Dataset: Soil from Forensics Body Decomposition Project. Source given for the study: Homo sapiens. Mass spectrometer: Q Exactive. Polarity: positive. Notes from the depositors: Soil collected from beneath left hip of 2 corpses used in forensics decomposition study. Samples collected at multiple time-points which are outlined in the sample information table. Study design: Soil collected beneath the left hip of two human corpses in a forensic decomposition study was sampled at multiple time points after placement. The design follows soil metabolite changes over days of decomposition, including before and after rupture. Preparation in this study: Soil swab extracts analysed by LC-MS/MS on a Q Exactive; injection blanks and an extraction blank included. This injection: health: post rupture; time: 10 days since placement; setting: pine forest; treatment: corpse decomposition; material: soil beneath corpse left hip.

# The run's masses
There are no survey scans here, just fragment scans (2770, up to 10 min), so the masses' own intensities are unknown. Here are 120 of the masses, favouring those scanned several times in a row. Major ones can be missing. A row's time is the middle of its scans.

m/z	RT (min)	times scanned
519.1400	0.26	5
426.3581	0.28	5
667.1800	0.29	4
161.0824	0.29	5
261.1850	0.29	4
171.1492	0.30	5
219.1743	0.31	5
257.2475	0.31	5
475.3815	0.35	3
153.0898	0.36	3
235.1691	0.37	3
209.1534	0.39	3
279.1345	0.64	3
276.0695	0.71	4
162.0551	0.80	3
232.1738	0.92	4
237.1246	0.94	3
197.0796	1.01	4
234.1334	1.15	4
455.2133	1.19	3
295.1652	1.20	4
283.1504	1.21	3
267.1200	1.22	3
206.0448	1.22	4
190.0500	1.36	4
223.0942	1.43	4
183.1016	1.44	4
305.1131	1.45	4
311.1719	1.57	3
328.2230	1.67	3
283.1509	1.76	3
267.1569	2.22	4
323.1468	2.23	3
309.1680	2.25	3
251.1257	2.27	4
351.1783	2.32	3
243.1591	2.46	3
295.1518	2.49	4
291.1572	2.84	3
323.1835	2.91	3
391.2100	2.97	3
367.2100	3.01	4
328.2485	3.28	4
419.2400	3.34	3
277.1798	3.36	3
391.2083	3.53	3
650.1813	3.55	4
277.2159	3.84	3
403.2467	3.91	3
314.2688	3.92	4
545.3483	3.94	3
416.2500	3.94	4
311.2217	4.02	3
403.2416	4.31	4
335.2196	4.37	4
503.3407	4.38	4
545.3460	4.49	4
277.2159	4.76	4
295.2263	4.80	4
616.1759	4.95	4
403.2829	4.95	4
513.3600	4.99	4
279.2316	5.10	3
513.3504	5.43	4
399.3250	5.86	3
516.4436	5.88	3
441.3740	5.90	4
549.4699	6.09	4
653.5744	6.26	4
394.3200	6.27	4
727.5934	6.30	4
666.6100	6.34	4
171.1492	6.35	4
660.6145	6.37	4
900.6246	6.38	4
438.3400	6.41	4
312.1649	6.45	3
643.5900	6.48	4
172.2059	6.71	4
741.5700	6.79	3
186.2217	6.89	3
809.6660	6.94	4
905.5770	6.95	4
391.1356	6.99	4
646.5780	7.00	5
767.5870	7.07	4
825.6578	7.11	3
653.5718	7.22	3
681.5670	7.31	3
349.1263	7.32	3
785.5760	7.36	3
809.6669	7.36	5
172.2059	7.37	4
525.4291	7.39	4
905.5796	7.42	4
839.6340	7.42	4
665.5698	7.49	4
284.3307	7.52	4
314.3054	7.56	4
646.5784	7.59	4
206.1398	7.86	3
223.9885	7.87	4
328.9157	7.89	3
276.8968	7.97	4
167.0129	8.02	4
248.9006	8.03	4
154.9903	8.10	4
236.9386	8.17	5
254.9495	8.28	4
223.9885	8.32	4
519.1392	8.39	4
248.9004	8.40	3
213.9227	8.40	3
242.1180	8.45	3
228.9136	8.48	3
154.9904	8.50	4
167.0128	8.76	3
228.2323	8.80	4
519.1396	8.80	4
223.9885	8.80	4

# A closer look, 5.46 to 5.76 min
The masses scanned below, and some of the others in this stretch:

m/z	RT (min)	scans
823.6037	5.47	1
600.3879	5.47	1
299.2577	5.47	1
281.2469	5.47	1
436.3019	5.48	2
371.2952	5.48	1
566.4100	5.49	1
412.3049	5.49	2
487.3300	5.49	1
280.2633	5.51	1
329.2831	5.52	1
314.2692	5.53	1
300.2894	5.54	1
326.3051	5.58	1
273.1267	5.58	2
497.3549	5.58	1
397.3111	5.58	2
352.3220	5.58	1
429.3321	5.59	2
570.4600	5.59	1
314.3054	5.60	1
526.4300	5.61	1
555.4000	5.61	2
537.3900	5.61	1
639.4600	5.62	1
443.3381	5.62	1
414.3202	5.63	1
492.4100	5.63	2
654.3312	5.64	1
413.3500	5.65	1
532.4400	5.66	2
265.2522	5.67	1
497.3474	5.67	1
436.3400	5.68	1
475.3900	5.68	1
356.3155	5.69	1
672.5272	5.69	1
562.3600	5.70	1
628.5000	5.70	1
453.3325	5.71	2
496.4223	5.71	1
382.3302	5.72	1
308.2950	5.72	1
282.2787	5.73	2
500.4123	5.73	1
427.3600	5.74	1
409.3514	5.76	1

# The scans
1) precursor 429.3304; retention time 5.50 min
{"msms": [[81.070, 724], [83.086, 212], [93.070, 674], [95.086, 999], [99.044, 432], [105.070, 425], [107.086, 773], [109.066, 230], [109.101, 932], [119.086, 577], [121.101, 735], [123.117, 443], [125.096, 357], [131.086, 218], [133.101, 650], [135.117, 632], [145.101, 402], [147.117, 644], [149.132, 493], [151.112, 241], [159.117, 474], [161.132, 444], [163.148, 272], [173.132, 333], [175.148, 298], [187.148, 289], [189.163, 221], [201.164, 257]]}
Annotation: Ranked ion formulas (unconfirmed): C23H45N2O5+ 0.38. Small ions: 173.132 C13H17+, 163.148 C12H19+, 161.132 C12H17+, 149.132 C11H17+, 131.086 C10H11+, 123.117 C9H15+, 119.086 C9H11+, 109.101 C8H13+, 107.086 C8H11+, 105.070 C8H9+, 95.086 C7H11+, 93.070 C7H9+, 83.086 C6H11+, 81.070 C6H9+.

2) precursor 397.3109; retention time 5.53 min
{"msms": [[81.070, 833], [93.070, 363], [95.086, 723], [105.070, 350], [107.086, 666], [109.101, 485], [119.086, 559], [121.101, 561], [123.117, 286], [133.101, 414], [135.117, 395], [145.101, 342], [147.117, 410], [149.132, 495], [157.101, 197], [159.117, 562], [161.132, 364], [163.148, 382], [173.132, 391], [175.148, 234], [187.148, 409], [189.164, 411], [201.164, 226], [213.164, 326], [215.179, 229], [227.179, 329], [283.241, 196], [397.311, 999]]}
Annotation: The ion is C27H41O2+. Confidence 1.00.
Peaks:
- 81.070 = C6H9+
- 93.070 = C7H9+
- 95.086 = C7H11+
- 105.070 = C8H9+
- 107.086 = C8H11+
- 109.101 = C8H13+
- 119.086 = C9H11+
- 123.117 = C9H15+
- 149.132 = C11H17+
- 157.101 = C12H13+
- 161.132 = C12H17+
- 163.148 = C12H19+
- 173.132 = C13H17+
- 175.148 = C13H19+
- 187.148 = C14H19+
- 189.164 = C14H21+
- 201.164 = C15H21+
- 213.164 = C16H21+
- 215.179 = C16H23+
- 227.179 = C17H23+
- 283.241 = C21H31+
- 397.311 = precursor
Chance of each structure:
- 3beta,7alpha-Dihydroxy-5-cholestenoate, CC(CCCC(C)C1CCC2C3C(O)C=C4CC(O)CCC4(C)C3CCC12C)C(=O)O as [M+H-2H2O]+: 22%
- CC(CCCC(C)C1CCC2C3C=CC4=CC(O)CCC4(C)C3CCC12C)C(=O)O as [M+H-H2O]+: 4%
- 3beta,4beta-dihydroxycholest-5-en-26-oate, CC(CCCC(C)C1CCC2C3CC=C4C(O)C(O)CCC4(C)C3CCC12C)C(=O)O as [M+H-2H2O]+: 4%
- not listed: 70%

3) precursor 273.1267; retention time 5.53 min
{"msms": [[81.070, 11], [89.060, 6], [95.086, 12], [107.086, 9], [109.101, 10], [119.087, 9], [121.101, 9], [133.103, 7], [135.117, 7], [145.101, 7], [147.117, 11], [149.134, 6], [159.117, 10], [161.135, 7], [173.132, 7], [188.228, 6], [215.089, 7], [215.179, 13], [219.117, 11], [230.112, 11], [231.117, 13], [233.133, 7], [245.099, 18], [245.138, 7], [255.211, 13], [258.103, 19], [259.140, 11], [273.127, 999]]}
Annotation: Tentative composition C20H17O+. A better scan would help confirm this.

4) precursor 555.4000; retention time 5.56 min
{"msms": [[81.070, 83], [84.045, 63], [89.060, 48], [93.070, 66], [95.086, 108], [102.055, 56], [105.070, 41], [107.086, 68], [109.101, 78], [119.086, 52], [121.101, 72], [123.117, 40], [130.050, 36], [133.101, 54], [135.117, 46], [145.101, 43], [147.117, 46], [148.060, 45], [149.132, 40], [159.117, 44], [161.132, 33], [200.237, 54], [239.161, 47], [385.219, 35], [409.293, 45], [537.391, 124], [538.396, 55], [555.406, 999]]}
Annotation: Tentative composition C35H55O5+. A better scan would help confirm this. Confidence 0.85.
Peaks:
- 81.070 = C6H9+
- 93.070 = C7H9+
- 95.086 = C7H11+
- 105.070 = C8H9+
- 107.086 = C8H11+
- 109.101 = C8H13+
- 119.086 = C9H11+
- 123.117 = C9H15+
- 149.132 = C11H17+
- 161.132 = C12H17+
- 409.293 = C24H41O5+
- 537.391 = C35H53O4+ (loss of H2O)
- 555.406 = precursor

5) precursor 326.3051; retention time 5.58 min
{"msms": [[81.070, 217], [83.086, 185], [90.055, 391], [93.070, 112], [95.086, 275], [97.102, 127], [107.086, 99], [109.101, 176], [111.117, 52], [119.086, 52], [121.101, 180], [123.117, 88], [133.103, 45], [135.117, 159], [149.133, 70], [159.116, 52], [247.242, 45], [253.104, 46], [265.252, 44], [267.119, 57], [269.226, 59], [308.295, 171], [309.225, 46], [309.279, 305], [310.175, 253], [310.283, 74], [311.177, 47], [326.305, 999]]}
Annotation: The ion is C20H40NO2+. Confidence 1.00.
Peaks:
- 81.070 = C6H9+
- 83.086 = C6H11+
- 90.055 = C3H8NO2+
- 93.070 = C7H9+
- 95.086 = C7H11+
- 97.102 = C7H13+
- 107.086 = C8H11+
- 109.101 = C8H13+
- 111.117 = C8H15+
- 119.086 = C9H11+
- 123.117 = C9H15+
- 149.133 = C11H17+
- 247.242 = C18H31+
- 265.252 = C18H33O+ (loss of C2H7NO)
- 308.295 = C20H38NO+ (loss of H2O)
- 309.279 = C20H37O2+ (loss of NH3)
- 326.305 = precursor

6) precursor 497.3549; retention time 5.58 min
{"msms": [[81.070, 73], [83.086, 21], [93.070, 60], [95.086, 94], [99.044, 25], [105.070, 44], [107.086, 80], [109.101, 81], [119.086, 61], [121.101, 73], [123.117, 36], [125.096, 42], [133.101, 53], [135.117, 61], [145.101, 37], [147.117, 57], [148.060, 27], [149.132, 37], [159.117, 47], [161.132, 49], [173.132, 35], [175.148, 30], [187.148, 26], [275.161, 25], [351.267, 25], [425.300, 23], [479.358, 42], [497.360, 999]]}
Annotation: Small ions: 173.132 C13H17+, 161.132 C12H17+, 149.132 C11H17+, 123.117 C9H15+, 119.086 C9H11+, 109.101 C8H13+, 107.086 C8H11+, 105.070 C8H9+, 95.086 C7H11+, 93.070 C7H9+, 83.086 C6H11+, 81.070 C6H9+.

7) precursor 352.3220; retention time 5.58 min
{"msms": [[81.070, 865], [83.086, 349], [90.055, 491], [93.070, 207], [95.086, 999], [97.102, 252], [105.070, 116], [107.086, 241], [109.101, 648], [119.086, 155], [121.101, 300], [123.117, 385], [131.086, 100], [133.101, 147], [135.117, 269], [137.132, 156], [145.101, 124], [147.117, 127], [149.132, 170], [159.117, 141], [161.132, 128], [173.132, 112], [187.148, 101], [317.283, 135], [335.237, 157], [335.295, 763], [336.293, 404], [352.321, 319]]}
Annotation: The ion is C22H42NO2+. Confidence 1.00.
Peaks:
- 81.070 = C6H9+
- 83.086 = C6H11+
- 93.070 = C7H9+
- 95.086 = C7H11+
- 97.102 = C7H13+
- 105.070 = C8H9+
- 107.086 = C8H11+
- 109.101 = C8H13+
- 119.086 = C9H11+
- 123.117 = C9H15+
- 131.086 = C10H11+
- 137.132 = C10H17+
- 149.132 = C11H17+
- 161.132 = C12H17+
- 173.132 = C13H17+
- 187.148 = C14H19+
- 317.283 = C22H37O+ (loss of H2O + NH3)
- 335.295 = C22H39O2+ (loss of NH3)
- 352.321 = precursor

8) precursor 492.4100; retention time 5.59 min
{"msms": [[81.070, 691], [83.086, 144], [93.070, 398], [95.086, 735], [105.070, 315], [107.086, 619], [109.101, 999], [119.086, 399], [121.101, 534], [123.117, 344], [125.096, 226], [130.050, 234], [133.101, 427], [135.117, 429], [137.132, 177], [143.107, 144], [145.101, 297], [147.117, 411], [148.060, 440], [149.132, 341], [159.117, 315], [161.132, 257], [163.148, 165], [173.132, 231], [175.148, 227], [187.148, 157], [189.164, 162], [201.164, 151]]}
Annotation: Small ions: 173.132 C13H17+, 163.148 C12H19+, 161.132 C12H17+, 149.132 C11H17+, 137.132 C10H17+, 130.050 C5H8NO3+, 123.117 C9H15+, 119.086 C9H11+, 109.101 C8H13+, 107.086 C8H11+, 105.070 C8H9+, 95.086 C7H11+, 93.070 C7H9+, 83.086 C6H11+, 81.070 C6H9+.

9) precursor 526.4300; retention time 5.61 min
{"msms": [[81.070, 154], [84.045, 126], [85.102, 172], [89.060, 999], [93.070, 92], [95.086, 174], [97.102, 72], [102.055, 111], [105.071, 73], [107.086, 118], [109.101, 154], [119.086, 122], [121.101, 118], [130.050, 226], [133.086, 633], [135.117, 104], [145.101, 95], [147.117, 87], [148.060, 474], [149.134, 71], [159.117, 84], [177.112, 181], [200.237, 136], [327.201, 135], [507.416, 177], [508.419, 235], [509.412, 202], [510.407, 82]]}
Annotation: The ion is C27H60NO8+. A better scan would help confirm this. Confidence 0.95.
Peaks:
- 81.070 = C6H9+
- 85.102 = C6H13+
- 93.070 = C7H9+
- 95.086 = C7H11+
- 97.102 = C7H13+
- 107.086 = C8H11+
- 109.101 = C8H13+
- 119.086 = C9H11+
- 200.237 = C13H30N+
- 327.201 = C14H31O8+
- 508.419 = C27H58NO7+ (loss of H2O)

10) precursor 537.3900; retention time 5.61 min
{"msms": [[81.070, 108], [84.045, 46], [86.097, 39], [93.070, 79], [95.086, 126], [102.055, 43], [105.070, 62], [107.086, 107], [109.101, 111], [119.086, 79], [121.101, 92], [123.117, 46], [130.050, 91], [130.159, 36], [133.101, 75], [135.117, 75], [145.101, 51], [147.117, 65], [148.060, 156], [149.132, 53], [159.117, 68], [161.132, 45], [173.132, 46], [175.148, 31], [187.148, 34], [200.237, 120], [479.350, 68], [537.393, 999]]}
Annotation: Ranked ion formulas (unconfirmed): C30H53N2O6+ 0.28. Small ions: 173.132 C13H17+, 161.132 C12H17+, 149.132 C11H17+, 130.159 C8H20N+, 130.050 C5H8NO3+, 123.117 C9H15+, 119.086 C9H11+, 109.101 C8H13+, 107.086 C8H11+, 105.070 C8H9+, 102.055 C4H8NO2+, 95.086 C7H11+, 93.070 C7H9+, 86.097 C5H12N+, 84.045 C4H6NO+, 81.070 C6H9+.

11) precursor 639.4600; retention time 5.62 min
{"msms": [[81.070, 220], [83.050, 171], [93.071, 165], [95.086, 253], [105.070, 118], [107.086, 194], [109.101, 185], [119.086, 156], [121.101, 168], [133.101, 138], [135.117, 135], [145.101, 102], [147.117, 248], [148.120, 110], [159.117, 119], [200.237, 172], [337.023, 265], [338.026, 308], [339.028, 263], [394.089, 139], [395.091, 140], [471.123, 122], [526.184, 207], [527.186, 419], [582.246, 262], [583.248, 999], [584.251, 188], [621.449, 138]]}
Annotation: Precursor loses H2O to 621.449. Small ions: 119.086 C9H11+, 109.101 C8H13+, 107.086 C8H11+, 105.070 C8H9+, 95.086 C7H11+, 83.050 C5H7O+, 81.070 C6H9+.

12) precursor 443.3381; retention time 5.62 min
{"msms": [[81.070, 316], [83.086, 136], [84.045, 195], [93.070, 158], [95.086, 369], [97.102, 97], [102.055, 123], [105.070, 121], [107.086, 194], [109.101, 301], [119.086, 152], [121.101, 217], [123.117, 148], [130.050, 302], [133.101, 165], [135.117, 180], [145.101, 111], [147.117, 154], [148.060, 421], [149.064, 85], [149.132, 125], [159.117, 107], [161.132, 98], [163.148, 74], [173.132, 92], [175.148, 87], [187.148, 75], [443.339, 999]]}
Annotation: Small ions: 173.132 C13H17+, 163.148 C12H19+, 161.132 C12H17+, 149.132 C11H17+, 130.050 C5H8NO3+, 123.117 C9H15+, 119.086 C9H11+, 109.101 C8H13+, 107.086 C8H11+, 105.070 C8H9+, 102.055 C4H8NO2+, 97.102 C7H13+, 95.086 C7H11+, 93.070 C7H9+, 84.045 C4H6NO+, 83.086 C6H11+, 81.070 C6H9+.

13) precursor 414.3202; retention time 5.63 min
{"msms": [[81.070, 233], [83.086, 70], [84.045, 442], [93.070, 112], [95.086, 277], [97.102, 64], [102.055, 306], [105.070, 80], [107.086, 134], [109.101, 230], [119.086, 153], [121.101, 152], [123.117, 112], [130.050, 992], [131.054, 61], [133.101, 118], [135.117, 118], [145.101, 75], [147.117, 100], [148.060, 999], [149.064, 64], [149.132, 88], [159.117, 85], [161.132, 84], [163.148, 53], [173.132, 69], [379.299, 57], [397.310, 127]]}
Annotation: [M+H]+ of C23H43NO5; a weak lead is Glu-C18:0, CCCCCCCCCCCCCCCCCC(=O)NC(CCC(=O)O)C(=O)O or something close to it. Confidence 0.56. Likely class: Carboxylic acids and derivatives.
Peaks:
- 81.070 = C6H9+
- 83.086 = C6H11+
- 84.045 = C4H6NO+
- 93.070 = C7H9+
- 95.086 = C7H11+
- 97.102 = C7H13+
- 102.055 = C4H8NO2+
- 105.070 = C8H9+
- 107.086 = C8H11+
- 109.101 = C8H13+
- 119.086 = C9H11+
- 123.117 = C9H15+
- 130.050 = C5H8NO3+
- 148.060 = C5H10NO4+
- 149.132 = C11H17+
- 161.132 = C12H17+
- 163.148 = C12H19+
- 173.132 = C13H17+

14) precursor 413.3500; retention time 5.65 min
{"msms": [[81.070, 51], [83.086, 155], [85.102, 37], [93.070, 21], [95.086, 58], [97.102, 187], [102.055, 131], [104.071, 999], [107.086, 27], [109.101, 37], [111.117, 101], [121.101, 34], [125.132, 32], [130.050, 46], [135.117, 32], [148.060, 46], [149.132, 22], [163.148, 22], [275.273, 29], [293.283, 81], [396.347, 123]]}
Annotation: Small ions: 111.117 C8H15+, 104.071 C4H10NO2+, 102.055 C4H8NO2+, 97.102 C7H13+, 95.086 C7H11+, 83.086 C6H11+, 81.070 C6H9+.

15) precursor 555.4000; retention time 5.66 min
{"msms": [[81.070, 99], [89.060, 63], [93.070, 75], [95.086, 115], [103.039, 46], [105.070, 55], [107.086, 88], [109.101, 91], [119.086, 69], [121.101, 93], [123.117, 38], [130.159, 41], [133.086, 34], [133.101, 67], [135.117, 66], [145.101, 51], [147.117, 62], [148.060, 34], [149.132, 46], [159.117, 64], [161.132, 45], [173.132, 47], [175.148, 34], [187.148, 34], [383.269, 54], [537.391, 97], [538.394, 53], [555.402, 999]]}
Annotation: Ranked ion formulas (unconfirmed): C30H55N2O7+ 0.77. The first would be C30H54N2O7 as [M+H]+. If C30H55N2O7+: fragment formulas: 537.391 C30H53N2O6+, 187.148 C14H19+, 175.148 C13H19+, 173.132 C13H17+, 161.132 C12H17+, 149.132 C11H17+, 148.060 C5H10NO4+, 130.159 C8H20N+, 123.117 C9H15+, 119.086 C9H11+, 109.101 C8H13+, 107.086 C8H11+, 105.070 C8H9+, 103.039 C4H7O3+, 95.086 C7H11+, 93.070 C7H9+, 81.070 C6H9+. Precursor loses H2O to 537.391.

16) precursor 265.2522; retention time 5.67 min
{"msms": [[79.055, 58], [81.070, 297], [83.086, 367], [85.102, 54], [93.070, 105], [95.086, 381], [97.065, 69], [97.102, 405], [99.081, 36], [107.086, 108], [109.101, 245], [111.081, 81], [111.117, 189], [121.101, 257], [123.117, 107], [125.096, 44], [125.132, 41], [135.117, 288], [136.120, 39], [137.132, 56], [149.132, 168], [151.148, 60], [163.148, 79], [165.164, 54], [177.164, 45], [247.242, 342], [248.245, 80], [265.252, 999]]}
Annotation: The ion is C18H33O+. Confidence 1.00. Likely class: Fatty Acyls.
Peaks:
- 79.055 = C6H7+
- 81.070 = C6H9+
- 83.086 = C6H11+
- 85.102 = C6H13+
- 93.070 = C7H9+
- 95.086 = C7H11+
- 97.065 = C6H9O+
- 97.102 = C7H13+
- 99.081 = C6H11O+
- 107.086 = C8H11+
- 109.101 = C8H13+
- 111.081 = C7H11O+
- 111.117 = C8H15+
- 123.117 = C9H15+
- 125.096 = C8H13O+
- 125.132 = C9H17+
- 137.132 = C10H17+
- 149.132 = C11H17+
- 151.148 = C11H19+
- 163.148 = C12H19+
- 165.164 = C12H21+
- 177.164 = C13H21+ (loss of C5H12O)
- 247.242 = C18H31+ (loss of H2O)
- 265.252 = precursor

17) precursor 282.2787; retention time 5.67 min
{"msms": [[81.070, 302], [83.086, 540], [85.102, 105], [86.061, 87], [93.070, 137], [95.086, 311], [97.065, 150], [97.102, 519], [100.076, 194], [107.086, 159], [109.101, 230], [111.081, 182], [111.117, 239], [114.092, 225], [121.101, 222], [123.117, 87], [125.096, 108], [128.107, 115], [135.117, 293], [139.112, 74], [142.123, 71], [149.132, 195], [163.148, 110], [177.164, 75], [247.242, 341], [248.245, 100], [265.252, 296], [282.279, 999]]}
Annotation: A weak lead: FA 18:1 amide, C18H35NO, [M+H]+. Confidence 0.52.
Peaks:
- 81.070 = C6H9+
- 83.086 = C6H11+
- 85.102 = C6H13+
- 86.061 = C4H8NO+
- 93.070 = C7H9+
- 95.086 = C7H11+
- 97.065 = C6H9O+
- 97.102 = C7H13+
- 100.076 = C5H10NO+
- 107.086 = C8H11+
- 109.101 = C8H13+
- 111.081 = C7H11O+
- 111.117 = C8H15+
- 114.092 = C6H12NO+
- 123.117 = C9H15+
- 125.096 = C8H13O+
- 128.107 = C7H14NO+
- 139.112 = C9H15O+
- 142.123 = C8H16NO+
- 149.132 = C11H17+
- 247.242 = C18H31+ (loss of H2O + NH3)
- 265.252 = C18H33O+ (loss of NH3)
- 282.279 = precursor

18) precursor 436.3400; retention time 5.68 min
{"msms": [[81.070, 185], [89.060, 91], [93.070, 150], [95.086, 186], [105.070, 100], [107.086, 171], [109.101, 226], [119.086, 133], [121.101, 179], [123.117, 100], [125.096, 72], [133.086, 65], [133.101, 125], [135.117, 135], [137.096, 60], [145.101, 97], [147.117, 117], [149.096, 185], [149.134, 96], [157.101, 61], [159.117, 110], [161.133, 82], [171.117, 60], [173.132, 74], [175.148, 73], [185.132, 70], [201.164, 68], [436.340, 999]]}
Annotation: Small ions: 173.132 C13H17+, 171.117 C13H15+, 161.133 C12H17+, 157.101 C12H13+, 123.117 C9H15+, 119.086 C9H11+, 109.101 C8H13+, 107.086 C8H11+, 105.070 C8H9+, 95.086 C7H11+, 93.070 C7H9+, 89.060 C4H9O2+, 81.070 C6H9+.

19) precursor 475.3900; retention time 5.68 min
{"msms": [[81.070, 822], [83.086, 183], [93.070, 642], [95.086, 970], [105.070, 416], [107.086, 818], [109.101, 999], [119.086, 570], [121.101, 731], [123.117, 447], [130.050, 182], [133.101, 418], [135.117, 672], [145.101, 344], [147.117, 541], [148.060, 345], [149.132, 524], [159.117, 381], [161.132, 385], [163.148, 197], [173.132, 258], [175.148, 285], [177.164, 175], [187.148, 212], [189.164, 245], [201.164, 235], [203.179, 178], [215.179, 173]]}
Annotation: Ranked ion formulas (unconfirmed): C29H51N2O3+ 0.57; C34H51O+ 0.27. The first would be C29H50N2O3 as [M+H]+. If C29H51N2O3+: fragments: 215.179 C16H23+, 203.179 C15H23+, 201.164 C15H21+, 189.164 C14H21+, 187.148 C14H19+, 177.164 C13H21+, 175.148 C13H19+, 173.132 C13H17+, 163.148 C12H19+, 161.132 C12H17+, 149.132 C11H17+, 130.050 C5H8NO3+, 123.117 C9H15+, 119.086 C9H11+, 109.101 C8H13+, 107.086 C8H11+, 105.070 C8H9+, 95.086 C7H11+, 93.070 C7H9+, 83.086 C6H11+, 81.070 C6H9+.

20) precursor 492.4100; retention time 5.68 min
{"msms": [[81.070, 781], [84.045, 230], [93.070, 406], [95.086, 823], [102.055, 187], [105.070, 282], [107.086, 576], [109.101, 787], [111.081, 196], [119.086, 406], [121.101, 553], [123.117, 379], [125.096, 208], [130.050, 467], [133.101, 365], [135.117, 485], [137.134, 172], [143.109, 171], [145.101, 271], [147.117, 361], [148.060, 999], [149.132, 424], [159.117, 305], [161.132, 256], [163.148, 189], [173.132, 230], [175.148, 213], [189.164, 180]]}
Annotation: Small ions: 173.132 C13H17+, 163.148 C12H19+, 161.132 C12H17+, 149.132 C11H17+, 130.050 C5H8NO3+, 123.117 C9H15+, 119.086 C9H11+, 109.101 C8H13+, 107.086 C8H11+, 105.070 C8H9+, 102.055 C4H8NO2+, 95.086 C7H11+, 93.070 C7H9+, 84.045 C4H6NO+, 81.070 C6H9+.

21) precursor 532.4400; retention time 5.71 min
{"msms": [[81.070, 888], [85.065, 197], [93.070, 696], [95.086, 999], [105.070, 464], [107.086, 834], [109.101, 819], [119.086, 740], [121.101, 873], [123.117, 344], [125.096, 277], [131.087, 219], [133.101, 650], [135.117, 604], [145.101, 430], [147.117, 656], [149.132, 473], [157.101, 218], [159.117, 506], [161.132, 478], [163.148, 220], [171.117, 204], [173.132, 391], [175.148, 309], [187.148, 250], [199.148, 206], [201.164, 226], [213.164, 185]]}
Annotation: Ranked ion formulas (unconfirmed): C30H62NO4S+ 0.68. The first would be C30H61NO4S as [M+H]+. If C30H62NO4S+: assigned ions: 213.164 C16H21+, 201.164 C15H21+, 199.148 C15H19+, 187.148 C14H19+, 175.148 C13H19+, 173.132 C13H17+, 171.117 C13H15+, 163.148 C12H19+, 161.132 C12H17+, 157.101 C12H13+, 149.132 C11H17+, 125.096 C8H13O+, 123.117 C9H15+, 119.086 C9H11+, 109.101 C8H13+, 107.086 C8H11+, 105.070 C8H9+, 95.086 C7H11+, 93.070 C7H9+, 85.065 C5H9O+, 81.070 C6H9+.

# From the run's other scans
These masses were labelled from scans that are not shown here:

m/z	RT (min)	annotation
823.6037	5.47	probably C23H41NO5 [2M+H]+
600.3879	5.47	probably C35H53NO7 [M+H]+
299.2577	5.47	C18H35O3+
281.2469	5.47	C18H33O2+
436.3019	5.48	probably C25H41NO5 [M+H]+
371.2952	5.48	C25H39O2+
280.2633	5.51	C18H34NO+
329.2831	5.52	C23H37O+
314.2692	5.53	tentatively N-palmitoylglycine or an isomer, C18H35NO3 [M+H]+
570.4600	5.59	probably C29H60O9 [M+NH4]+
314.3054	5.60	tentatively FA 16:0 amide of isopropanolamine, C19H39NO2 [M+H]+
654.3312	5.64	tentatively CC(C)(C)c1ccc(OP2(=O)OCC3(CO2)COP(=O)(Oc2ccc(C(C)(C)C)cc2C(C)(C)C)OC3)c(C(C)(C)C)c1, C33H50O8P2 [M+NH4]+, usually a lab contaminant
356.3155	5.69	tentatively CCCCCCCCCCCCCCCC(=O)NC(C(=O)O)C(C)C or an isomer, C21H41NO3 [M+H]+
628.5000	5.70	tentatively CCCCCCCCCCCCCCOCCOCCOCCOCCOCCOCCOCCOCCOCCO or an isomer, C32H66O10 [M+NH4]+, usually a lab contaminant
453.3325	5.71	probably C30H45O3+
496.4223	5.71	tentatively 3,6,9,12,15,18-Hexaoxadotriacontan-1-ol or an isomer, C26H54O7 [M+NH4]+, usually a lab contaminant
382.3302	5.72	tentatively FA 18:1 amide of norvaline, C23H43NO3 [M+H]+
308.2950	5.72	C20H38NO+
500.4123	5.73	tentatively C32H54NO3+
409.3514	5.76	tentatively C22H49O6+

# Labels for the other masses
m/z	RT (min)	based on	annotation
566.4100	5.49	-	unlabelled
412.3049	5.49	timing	probably [M+H]+ of the molecule that gives 823.6037 (C23H41NO5)
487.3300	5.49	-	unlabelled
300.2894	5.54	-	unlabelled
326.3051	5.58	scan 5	C20H40NO2+
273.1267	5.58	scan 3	tentatively C20H17O+
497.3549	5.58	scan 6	unlabelled
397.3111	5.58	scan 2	C27H41O2+
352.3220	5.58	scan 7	C22H42NO2+
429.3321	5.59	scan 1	unlabelled
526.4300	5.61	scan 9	probably C27H60NO8+
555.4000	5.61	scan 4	tentatively C35H55O5+
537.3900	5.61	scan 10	unlabelled
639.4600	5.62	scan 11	unlabelled
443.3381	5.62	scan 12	unlabelled
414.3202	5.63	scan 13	tentatively Glu-C18:0 or an isomer, C23H43NO5 [M+H]+
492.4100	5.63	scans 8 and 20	unlabelled
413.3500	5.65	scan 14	unlabelled
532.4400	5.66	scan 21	unlabelled
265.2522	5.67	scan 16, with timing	probably [M+H-NH3]+ of the molecule that gives 282.2787 (tentatively FA 18:1 amide), usually a lab contaminant
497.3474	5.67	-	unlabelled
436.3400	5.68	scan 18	unlabelled
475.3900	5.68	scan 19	unlabelled
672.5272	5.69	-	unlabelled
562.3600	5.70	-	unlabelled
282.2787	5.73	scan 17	tentatively FA 18:1 amide, C18H35NO [M+H]+, usually a lab contaminant
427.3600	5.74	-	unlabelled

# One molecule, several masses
- At 5.47 min, 2 masses probably come from one molecule, C23H41NO5: 823.6037 [2M+H]+ and 412.3049 [M+H]+.
- At 5.73 min, 2 masses probably come from one molecule, tentatively FA 18:1 amide (C18H35NO), usually a lab contaminant: 282.2787 [M+H]+ and 265.2522 [M+H-NH3]+.